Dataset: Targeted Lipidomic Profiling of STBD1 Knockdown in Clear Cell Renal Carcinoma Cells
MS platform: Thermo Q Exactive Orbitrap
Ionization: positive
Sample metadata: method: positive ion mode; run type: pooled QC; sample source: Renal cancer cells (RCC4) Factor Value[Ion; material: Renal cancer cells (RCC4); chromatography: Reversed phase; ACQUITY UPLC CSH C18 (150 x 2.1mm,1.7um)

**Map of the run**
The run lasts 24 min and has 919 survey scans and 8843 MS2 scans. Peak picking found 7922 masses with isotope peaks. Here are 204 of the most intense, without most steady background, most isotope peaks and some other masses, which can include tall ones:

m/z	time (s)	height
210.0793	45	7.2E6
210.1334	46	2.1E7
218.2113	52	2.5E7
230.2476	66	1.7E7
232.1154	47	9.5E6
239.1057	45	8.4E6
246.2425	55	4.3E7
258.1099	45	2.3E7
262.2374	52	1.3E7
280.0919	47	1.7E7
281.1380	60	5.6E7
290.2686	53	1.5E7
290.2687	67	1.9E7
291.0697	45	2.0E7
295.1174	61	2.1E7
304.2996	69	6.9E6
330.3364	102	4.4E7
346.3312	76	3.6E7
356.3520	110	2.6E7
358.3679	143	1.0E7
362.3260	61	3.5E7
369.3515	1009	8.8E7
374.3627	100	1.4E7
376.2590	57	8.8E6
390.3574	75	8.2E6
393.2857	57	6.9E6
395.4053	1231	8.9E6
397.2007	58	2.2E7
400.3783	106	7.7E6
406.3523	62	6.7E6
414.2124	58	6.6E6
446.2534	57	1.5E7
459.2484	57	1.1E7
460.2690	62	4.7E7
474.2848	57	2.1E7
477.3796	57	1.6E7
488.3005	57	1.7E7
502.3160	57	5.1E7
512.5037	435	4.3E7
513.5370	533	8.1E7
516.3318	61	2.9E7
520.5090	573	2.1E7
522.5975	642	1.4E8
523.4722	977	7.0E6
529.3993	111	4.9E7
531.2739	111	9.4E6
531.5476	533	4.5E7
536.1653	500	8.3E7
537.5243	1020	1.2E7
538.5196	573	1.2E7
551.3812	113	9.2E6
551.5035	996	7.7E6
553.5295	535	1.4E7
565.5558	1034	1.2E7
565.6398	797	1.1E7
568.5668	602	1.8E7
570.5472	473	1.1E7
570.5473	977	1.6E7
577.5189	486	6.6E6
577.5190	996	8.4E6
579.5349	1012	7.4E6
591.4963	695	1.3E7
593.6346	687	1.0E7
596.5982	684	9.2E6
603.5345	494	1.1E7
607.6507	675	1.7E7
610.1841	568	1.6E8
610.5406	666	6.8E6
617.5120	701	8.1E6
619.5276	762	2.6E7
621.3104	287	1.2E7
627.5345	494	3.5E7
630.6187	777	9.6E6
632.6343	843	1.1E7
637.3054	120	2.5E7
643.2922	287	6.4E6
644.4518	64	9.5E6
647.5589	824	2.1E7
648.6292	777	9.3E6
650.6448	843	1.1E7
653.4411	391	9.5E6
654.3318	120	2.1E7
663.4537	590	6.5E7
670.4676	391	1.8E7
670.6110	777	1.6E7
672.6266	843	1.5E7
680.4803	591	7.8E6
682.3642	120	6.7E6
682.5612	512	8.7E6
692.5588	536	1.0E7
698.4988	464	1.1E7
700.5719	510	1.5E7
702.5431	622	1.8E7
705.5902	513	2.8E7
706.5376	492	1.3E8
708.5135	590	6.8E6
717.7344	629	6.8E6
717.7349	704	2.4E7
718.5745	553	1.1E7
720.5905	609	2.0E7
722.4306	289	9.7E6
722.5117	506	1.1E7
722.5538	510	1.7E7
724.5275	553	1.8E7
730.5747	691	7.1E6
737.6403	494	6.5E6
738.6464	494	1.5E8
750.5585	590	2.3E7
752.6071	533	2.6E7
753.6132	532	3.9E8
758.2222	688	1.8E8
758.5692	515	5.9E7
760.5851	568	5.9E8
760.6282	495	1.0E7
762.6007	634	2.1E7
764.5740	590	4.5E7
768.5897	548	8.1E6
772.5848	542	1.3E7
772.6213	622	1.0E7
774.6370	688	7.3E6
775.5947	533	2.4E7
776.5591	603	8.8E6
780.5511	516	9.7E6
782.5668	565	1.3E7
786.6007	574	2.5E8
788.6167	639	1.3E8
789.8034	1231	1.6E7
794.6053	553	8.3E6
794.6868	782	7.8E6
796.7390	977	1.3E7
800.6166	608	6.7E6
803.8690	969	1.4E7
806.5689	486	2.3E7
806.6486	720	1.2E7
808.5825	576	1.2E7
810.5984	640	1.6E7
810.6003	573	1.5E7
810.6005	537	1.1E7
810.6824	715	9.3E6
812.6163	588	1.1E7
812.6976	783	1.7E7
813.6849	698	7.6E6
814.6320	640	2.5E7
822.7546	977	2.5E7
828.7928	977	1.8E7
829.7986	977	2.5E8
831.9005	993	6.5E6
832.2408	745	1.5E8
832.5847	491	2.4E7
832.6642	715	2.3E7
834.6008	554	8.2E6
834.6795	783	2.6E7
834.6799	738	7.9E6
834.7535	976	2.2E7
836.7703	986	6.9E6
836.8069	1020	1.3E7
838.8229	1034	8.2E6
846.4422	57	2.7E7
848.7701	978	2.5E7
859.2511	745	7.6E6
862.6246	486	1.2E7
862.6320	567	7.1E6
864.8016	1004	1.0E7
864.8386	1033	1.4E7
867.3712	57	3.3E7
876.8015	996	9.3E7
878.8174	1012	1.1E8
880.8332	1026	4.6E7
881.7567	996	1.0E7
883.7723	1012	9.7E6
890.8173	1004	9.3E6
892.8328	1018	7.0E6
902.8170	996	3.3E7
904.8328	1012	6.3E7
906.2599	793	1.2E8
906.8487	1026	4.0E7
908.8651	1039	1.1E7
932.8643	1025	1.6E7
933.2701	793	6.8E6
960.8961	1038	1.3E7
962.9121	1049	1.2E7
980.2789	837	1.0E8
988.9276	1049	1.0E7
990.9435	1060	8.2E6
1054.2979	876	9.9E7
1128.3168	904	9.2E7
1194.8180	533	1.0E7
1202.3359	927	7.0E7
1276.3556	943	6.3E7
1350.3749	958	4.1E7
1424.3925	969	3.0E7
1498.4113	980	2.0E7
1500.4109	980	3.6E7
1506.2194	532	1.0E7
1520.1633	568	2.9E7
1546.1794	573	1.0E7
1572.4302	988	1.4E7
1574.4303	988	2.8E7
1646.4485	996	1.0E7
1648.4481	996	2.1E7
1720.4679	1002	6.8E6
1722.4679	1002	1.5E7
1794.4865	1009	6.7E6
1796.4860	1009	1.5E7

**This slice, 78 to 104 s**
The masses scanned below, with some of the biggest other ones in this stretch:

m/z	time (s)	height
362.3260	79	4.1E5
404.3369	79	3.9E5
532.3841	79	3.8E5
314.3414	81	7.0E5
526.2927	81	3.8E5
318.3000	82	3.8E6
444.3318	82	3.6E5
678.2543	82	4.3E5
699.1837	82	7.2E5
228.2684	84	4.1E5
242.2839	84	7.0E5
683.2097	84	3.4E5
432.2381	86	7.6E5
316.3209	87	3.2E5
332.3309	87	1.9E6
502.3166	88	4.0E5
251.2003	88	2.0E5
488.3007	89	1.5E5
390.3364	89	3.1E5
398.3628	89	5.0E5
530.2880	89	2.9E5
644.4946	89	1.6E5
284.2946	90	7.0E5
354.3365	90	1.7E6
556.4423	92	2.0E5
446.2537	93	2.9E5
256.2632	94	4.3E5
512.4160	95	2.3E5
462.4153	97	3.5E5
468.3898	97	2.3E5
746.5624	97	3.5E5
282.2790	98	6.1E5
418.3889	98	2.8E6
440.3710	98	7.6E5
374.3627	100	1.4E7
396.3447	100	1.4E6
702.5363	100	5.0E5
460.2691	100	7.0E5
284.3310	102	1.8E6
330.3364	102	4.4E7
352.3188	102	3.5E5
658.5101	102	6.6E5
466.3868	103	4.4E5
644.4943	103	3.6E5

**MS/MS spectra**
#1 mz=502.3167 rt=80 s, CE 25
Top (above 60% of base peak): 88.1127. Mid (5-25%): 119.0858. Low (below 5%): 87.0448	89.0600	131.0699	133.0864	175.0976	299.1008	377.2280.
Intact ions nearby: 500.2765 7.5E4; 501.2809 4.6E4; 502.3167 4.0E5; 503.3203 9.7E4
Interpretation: Best ion formula, uncertain: C29H44NO6+. This spectrum alone may not be enough to confirm it. Confidence 0.74.
Fragment ions:
- 87.0448 C4H7O2+
- 119.0858 C9H11+

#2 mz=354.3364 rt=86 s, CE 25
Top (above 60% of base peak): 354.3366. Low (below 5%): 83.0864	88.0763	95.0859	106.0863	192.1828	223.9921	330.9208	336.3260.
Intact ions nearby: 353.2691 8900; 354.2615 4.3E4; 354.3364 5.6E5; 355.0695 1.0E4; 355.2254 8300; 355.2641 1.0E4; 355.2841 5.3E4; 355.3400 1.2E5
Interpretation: Ion formula C22H44NO2+; adduct and structure open.

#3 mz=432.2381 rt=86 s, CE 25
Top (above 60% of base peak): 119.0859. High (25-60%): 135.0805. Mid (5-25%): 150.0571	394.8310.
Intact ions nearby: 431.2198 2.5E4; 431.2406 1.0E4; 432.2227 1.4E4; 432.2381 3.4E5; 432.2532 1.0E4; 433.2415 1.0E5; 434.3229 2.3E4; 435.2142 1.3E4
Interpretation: Best ion formula, uncertain: C24H34NO6+. Confidence 0.88.
Fragment ions:
- 119.0859 C9H11+
- 135.0805 C9H11O+

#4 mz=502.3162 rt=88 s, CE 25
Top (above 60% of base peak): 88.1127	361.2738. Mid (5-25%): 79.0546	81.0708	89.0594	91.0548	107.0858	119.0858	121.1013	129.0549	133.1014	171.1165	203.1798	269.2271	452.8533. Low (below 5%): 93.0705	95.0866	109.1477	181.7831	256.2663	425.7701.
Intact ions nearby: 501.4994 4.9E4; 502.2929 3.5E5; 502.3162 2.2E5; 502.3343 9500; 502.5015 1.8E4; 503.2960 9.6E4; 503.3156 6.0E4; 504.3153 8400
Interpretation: Best ion formula, uncertain: C29H44NO6+. This spectrum alone may not be enough to confirm it. Confidence 0.83. The spectrum may be mixed.
Fragment ions:
- 79.0546 C6H7+
- 81.0708 C6H9+
- 91.0548 C7H7+
- 93.0705 C7H9+
- 95.0866 C7H11+
- 107.0858 C8H11+
- 119.0858 C9H11+
- 121.1013 C9H13+
- 129.0549 C6H9O3+
- 133.1014 C10H13+
- 203.1798 C15H23+
- 269.2271 C20H29+

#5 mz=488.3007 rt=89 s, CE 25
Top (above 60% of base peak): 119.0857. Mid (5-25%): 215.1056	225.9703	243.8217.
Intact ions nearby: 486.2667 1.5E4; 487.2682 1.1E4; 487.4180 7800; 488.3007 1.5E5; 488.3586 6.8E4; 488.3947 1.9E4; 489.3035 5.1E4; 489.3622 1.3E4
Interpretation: Best ion formula, uncertain: C28H42NO6+. Confidence 0.59.
Fragment ions:
- 119.0857 C9H11+

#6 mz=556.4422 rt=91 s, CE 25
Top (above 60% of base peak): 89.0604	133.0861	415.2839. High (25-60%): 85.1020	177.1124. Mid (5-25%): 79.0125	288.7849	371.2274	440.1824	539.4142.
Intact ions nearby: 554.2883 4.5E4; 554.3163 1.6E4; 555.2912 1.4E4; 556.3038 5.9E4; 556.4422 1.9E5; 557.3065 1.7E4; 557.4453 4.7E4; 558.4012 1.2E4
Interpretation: Tentatively Octaethylene glycol monododecyl ether, CCCCCCCCCCCCOCCOCCOCCOCCOCCOCCOCCOCCO or a related isomer (C28H58O9, [M+NH4]+). Confidence 0.54. Likely class: Organooxygen compounds.
Fragment ions:
- 85.1020 C6H13+
- 89.0604 C4H9O2+
- 133.0861 C6H13O3+
- 177.1124 C8H17O4+

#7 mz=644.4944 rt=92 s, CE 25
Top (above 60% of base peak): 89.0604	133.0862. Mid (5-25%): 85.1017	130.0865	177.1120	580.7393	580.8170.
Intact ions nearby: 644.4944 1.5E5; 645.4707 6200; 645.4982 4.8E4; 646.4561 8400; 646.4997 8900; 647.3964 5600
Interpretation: Tentatively CCCCCCCCCCCCOCCOCCOCCOCCOCCOCCOCCOCCOCCOCCO or a related isomer (C32H66O11, [M+NH4]+). Confidence 0.64. Likely class: Organooxygen compounds.
Fragment ions:
- 85.1017 C6H13+
- 89.0604 C4H9O2+
- 133.0862 C6H13O3+
- 177.1120 C8H17O4+

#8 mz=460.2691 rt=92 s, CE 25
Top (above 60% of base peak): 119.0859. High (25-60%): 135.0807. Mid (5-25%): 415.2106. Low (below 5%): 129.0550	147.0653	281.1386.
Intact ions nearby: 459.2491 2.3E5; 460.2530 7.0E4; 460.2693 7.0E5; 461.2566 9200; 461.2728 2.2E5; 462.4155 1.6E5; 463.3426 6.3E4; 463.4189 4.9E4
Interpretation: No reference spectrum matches. Tentative formulas, best first: C26H38NO6+, score 0.89. If C26H38NO6+: peaks explained: 135.0807 C9H11O+, 119.0859 C9H11+.

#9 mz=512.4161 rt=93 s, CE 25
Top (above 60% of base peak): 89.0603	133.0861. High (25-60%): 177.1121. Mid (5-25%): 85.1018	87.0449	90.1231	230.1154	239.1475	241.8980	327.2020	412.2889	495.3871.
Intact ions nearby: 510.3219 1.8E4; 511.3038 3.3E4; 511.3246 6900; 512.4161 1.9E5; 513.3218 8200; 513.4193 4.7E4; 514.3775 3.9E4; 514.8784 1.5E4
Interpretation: Tentatively Dodecylheptaglycol, CCCCCCCCCCCCOCCOCCOCCOCCOCCOCCOCCO or a related isomer (C26H54O8, [M+NH4]+). Confidence 0.68.
Fragment ions:
- 85.1018 C6H13+
- 87.0449 C4H7O2+
- 89.0603 C4H9O2+
- 133.0861 C6H13O3+
- 177.1121 C8H17O4+
- 327.2020 C14H31O8+

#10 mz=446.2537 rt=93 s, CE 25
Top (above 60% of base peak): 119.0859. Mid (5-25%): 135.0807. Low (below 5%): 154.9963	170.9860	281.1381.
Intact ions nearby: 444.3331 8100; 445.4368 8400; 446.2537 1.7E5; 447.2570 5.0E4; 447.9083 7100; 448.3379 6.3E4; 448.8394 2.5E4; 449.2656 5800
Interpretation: Best ion formula, uncertain: C25H36NO6+. This scan alone may not settle the call. Confidence 0.88.
Ranked candidates for C25H32O6 [M+NH4]+:
- 29% Cc1ccc(C2OC(C(O)CO)C3OC(c4ccc(C)c(C)c4)OC(C)C3O2)cc1C
- 71% something else
Fragment ions:
- 119.0859 C9H11+
- 135.0807 C9H11O+

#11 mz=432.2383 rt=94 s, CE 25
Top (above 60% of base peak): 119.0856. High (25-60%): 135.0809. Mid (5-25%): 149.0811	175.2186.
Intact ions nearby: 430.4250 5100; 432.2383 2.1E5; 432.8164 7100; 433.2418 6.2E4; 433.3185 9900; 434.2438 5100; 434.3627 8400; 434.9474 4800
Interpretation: Best ion formula, uncertain: C24H34NO6+. Confidence 0.88.
Fragment ions:
- 119.0856 C9H11+
- 135.0809 C9H11O+
- 149.0811 C6H13O4+

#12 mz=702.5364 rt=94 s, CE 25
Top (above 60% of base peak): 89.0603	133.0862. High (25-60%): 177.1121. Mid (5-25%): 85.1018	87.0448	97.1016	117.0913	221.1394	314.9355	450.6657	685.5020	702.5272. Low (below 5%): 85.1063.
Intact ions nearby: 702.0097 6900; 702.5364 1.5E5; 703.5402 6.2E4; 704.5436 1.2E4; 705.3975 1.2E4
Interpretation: C35H76NO12+; most likely C35H72O12 as [M+NH4]+. No structure assigned. Confidence 0.79.
Ranked candidates for C35H72O12 [M+NH4]+:
- 47% CCCCCCCCCCCCCOCCOCCOCCOCCOCCOCCOCCOCCOCCOCCOCCO
- 4% CC(C)CCCCCCCCCCOCCOCCOCCOCCOCCOCCOCCOCCOCCOCCOCCO
- 49% something else
Fragment ions:
- 85.1018 C6H13+
- 87.0448 C4H7O2+
- 89.0603 C4H9O2+
- 97.1016 C7H13+
- 117.0913 C6H13O2+
- 133.0862 C6H13O3+
- 177.1121 C8H17O4+
- 221.1394 C10H21O5+

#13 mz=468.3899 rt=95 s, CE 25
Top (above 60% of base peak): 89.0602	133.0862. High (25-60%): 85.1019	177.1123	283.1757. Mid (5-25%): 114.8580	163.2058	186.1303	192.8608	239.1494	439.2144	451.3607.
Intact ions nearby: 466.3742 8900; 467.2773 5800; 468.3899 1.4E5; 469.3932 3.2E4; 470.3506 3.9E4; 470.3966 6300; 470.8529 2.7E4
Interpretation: C24H54NO7+; most likely C24H50O7 as [M+NH4]+. No structure assigned. Confidence 0.82.
Ranked candidates for C24H50O7 [M+NH4]+:
- 32% Hexaethylene glycol monododecyl ether, CCCCCCCCCCCCOCCOCCOCCOCCOCCOCCO
- 5% CCCCCCCCCCC(C)OCCOCCOCCOCCOCCOCCO (in silico)
- 63% something else
Fragment ions:
- 85.1019 C6H13+
- 239.1494 C10H23O6+
- 283.1757 C12H27O7+

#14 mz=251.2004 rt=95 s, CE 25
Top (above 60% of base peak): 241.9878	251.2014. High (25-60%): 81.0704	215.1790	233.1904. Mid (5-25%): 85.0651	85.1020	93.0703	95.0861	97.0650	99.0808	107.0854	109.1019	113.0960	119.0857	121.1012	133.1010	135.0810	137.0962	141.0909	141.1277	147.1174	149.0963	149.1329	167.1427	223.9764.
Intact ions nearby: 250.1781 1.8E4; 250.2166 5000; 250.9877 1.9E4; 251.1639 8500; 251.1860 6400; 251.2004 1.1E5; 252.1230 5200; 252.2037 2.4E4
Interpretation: Ion formula C16H27O2+; adduct and structure open. Confidence 0.91.
Fragment ions:
- 81.0704 C6H9+
- 85.0651 C5H9O+
- 85.1020 C6H13+
- 93.0703 C7H9+
- 95.0861 C7H11+
- 97.0650 C6H9O+
- 99.0808 C6H11O+
- 107.0854 C8H11+
- 109.1019 C8H13+
- 113.0960 C7H13O+
- 119.0857 C9H11+
- 121.1012 C9H13+
- 133.1010 C10H13+
- 135.0810 C9H11O+
- 137.0962 C9H13O+
- 141.0909 C8H13O2+
- 141.1277 C9H17O+
- 147.1174 C11H15+
- 149.0963 C10H13O+
- 149.1329 C11H17+
- 233.1904 C16H25O+ loss of H2O
- 251.2014 precursor

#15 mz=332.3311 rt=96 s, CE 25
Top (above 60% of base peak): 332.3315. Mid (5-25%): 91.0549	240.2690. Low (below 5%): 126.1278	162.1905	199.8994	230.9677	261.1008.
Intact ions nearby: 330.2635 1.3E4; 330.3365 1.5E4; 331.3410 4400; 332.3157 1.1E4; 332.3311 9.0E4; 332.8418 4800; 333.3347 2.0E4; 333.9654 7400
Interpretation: Tentatively Benzyl-dimethyl-tetradecylammonium, CCCCCCCCCCCCCC[N+](C)(C)Cc1ccccc1 or a related isomer (C23H42N, [M]+). Confidence 0.56. Likely class: Benzene and substituted derivatives.
Fragment ions:
- 91.0549 C7H7+
- 126.1278 C8H16N+
- 240.2690 C16H34N+ loss of C7H8
- 332.3315 precursor

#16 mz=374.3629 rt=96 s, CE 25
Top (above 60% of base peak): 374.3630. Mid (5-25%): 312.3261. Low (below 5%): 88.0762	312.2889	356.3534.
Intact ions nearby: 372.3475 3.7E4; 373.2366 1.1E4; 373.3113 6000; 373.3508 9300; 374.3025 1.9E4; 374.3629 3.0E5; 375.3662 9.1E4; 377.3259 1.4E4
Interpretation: Ion formula C22H48NO3+; adduct and structure open.

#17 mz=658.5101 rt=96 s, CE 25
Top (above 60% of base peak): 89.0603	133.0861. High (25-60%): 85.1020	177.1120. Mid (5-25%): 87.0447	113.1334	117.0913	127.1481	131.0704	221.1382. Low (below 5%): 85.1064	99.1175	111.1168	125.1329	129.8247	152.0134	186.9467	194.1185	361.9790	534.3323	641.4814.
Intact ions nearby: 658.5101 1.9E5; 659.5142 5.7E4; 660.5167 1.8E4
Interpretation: Tentatively C13-Alcohol-10-ethoxylate, CCCCCCCCCCCCCOCCOCCOCCOCCOCCOCCOCCOCCOCCOCCO or a related isomer (C33H68O11, [M+NH4]+). Confidence 0.52.
Ranked candidates for C33H68O11 [M+NH4]+:
- 41% C13-Alcohol-10-ethoxylate, CCCCCCCCCCCCCOCCOCCOCCOCCOCCOCCOCCOCCOCCOCCO
- 5% CC(C)CCCCCCCCCCOCCOCCOCCOCCOCCOCCOCCOCCOCCOCCO
- 54% something else
Fragment ions:
- 85.1020 C6H13+
- 87.0447 C4H7O2+
- 89.0603 C4H9O2+
- 111.1168 C8H15+
- 113.1334 C8H17+
- 117.0913 C6H13O2+
- 125.1329 C9H17+
- 127.1481 C9H19+
- 131.0704 C6H11O3+
- 133.0861 C6H13O3+
- 177.1120 C8H17O4+

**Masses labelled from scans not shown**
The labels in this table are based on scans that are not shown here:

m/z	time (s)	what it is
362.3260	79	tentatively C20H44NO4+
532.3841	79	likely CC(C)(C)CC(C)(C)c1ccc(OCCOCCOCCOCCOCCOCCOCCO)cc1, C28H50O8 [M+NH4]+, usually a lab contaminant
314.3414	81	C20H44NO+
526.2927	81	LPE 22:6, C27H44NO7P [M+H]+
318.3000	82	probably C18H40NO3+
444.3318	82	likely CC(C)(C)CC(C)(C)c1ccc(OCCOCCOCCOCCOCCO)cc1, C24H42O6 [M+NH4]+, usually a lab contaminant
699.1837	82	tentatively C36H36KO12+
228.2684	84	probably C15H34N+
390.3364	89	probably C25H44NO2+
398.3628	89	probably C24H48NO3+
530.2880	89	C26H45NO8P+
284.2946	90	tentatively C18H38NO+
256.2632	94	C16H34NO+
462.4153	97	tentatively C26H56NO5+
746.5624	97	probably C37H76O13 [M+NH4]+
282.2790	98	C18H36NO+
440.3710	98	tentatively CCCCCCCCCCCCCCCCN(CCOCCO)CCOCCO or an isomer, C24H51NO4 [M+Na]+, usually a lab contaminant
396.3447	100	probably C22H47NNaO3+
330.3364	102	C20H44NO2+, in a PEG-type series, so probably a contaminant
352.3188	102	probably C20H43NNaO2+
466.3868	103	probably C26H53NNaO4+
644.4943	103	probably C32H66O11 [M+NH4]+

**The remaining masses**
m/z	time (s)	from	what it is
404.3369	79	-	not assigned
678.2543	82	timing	probably [M+NH4]+ of the molecule that gives 699.1837 (tentatively C36H36O12)
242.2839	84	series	probably an ethoxylated polymer, one of a series with steps of C2H4O
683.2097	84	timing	probably [M+Na]+ of the molecule that gives 699.1837 (tentatively C36H36O12)
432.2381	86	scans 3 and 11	tentatively C24H34NO6+
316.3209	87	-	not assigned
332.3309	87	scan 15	tentatively Benzyl-dimethyl-tetradecylammonium or an isomer, C23H42N [M]+, usually a lab contaminant
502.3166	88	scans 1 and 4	tentatively C29H44NO6+
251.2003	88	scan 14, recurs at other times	C16H27O2+ (perhaps background, or a peak's tail)
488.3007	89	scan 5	tentatively C28H42NO6+
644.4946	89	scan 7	tentatively CCCCCCCCCCCCOCCOCCOCCOCCOCCOCCOCCOCCOCCOCCO or an isomer, C32H66O11 [M+NH4]+, usually a lab contaminant
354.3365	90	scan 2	probably C22H44NO2+
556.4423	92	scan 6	tentatively Octaethylene glycol monododecyl ether or an isomer, C28H58O9 [M+NH4]+, usually a lab contaminant
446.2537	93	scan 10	tentatively C25H36NO6+
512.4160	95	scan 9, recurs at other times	tentatively Dodecylheptaglycol or an isomer, C26H54O8 [M+NH4]+, usually a lab contaminant (perhaps background, or a peak's tail)
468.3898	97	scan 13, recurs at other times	probably C24H50O7 [M+NH4]+ (perhaps background, or a peak's tail)
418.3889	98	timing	probably [M+H]+ of the molecule that gives 440.3710 (tentatively CCCCCCCCCCCCCCCCN(CCOCCO)CCOCCO or an isomer), usually a lab contaminant
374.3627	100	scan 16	probably C22H48NO3+, in a PEG-type series, so probably a contaminant
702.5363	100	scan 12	probably C35H72O12 [M+NH4]+
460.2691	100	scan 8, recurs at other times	not assigned (perhaps background, or a peak's tail)
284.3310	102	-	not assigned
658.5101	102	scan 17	tentatively C13-Alcohol-10-ethoxylate or an isomer, C33H68O11 [M+NH4]+, usually a lab contaminant

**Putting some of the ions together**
- At 82 s, 3 masses probably come from one molecule, C36H36O12: 699.1837 [M+K]+, 683.2097 [M+Na]+ and 678.2543 [M+NH4]+.
- At 98 s, 2 masses probably come from one molecule, tentatively CCCCCCCCCCCCCCCCN(CCOCCO)CCOCCO or an isomer (C24H51NO4), usually a lab contaminant: 440.3710 [M+Na]+ and 418.3889 [M+H]+.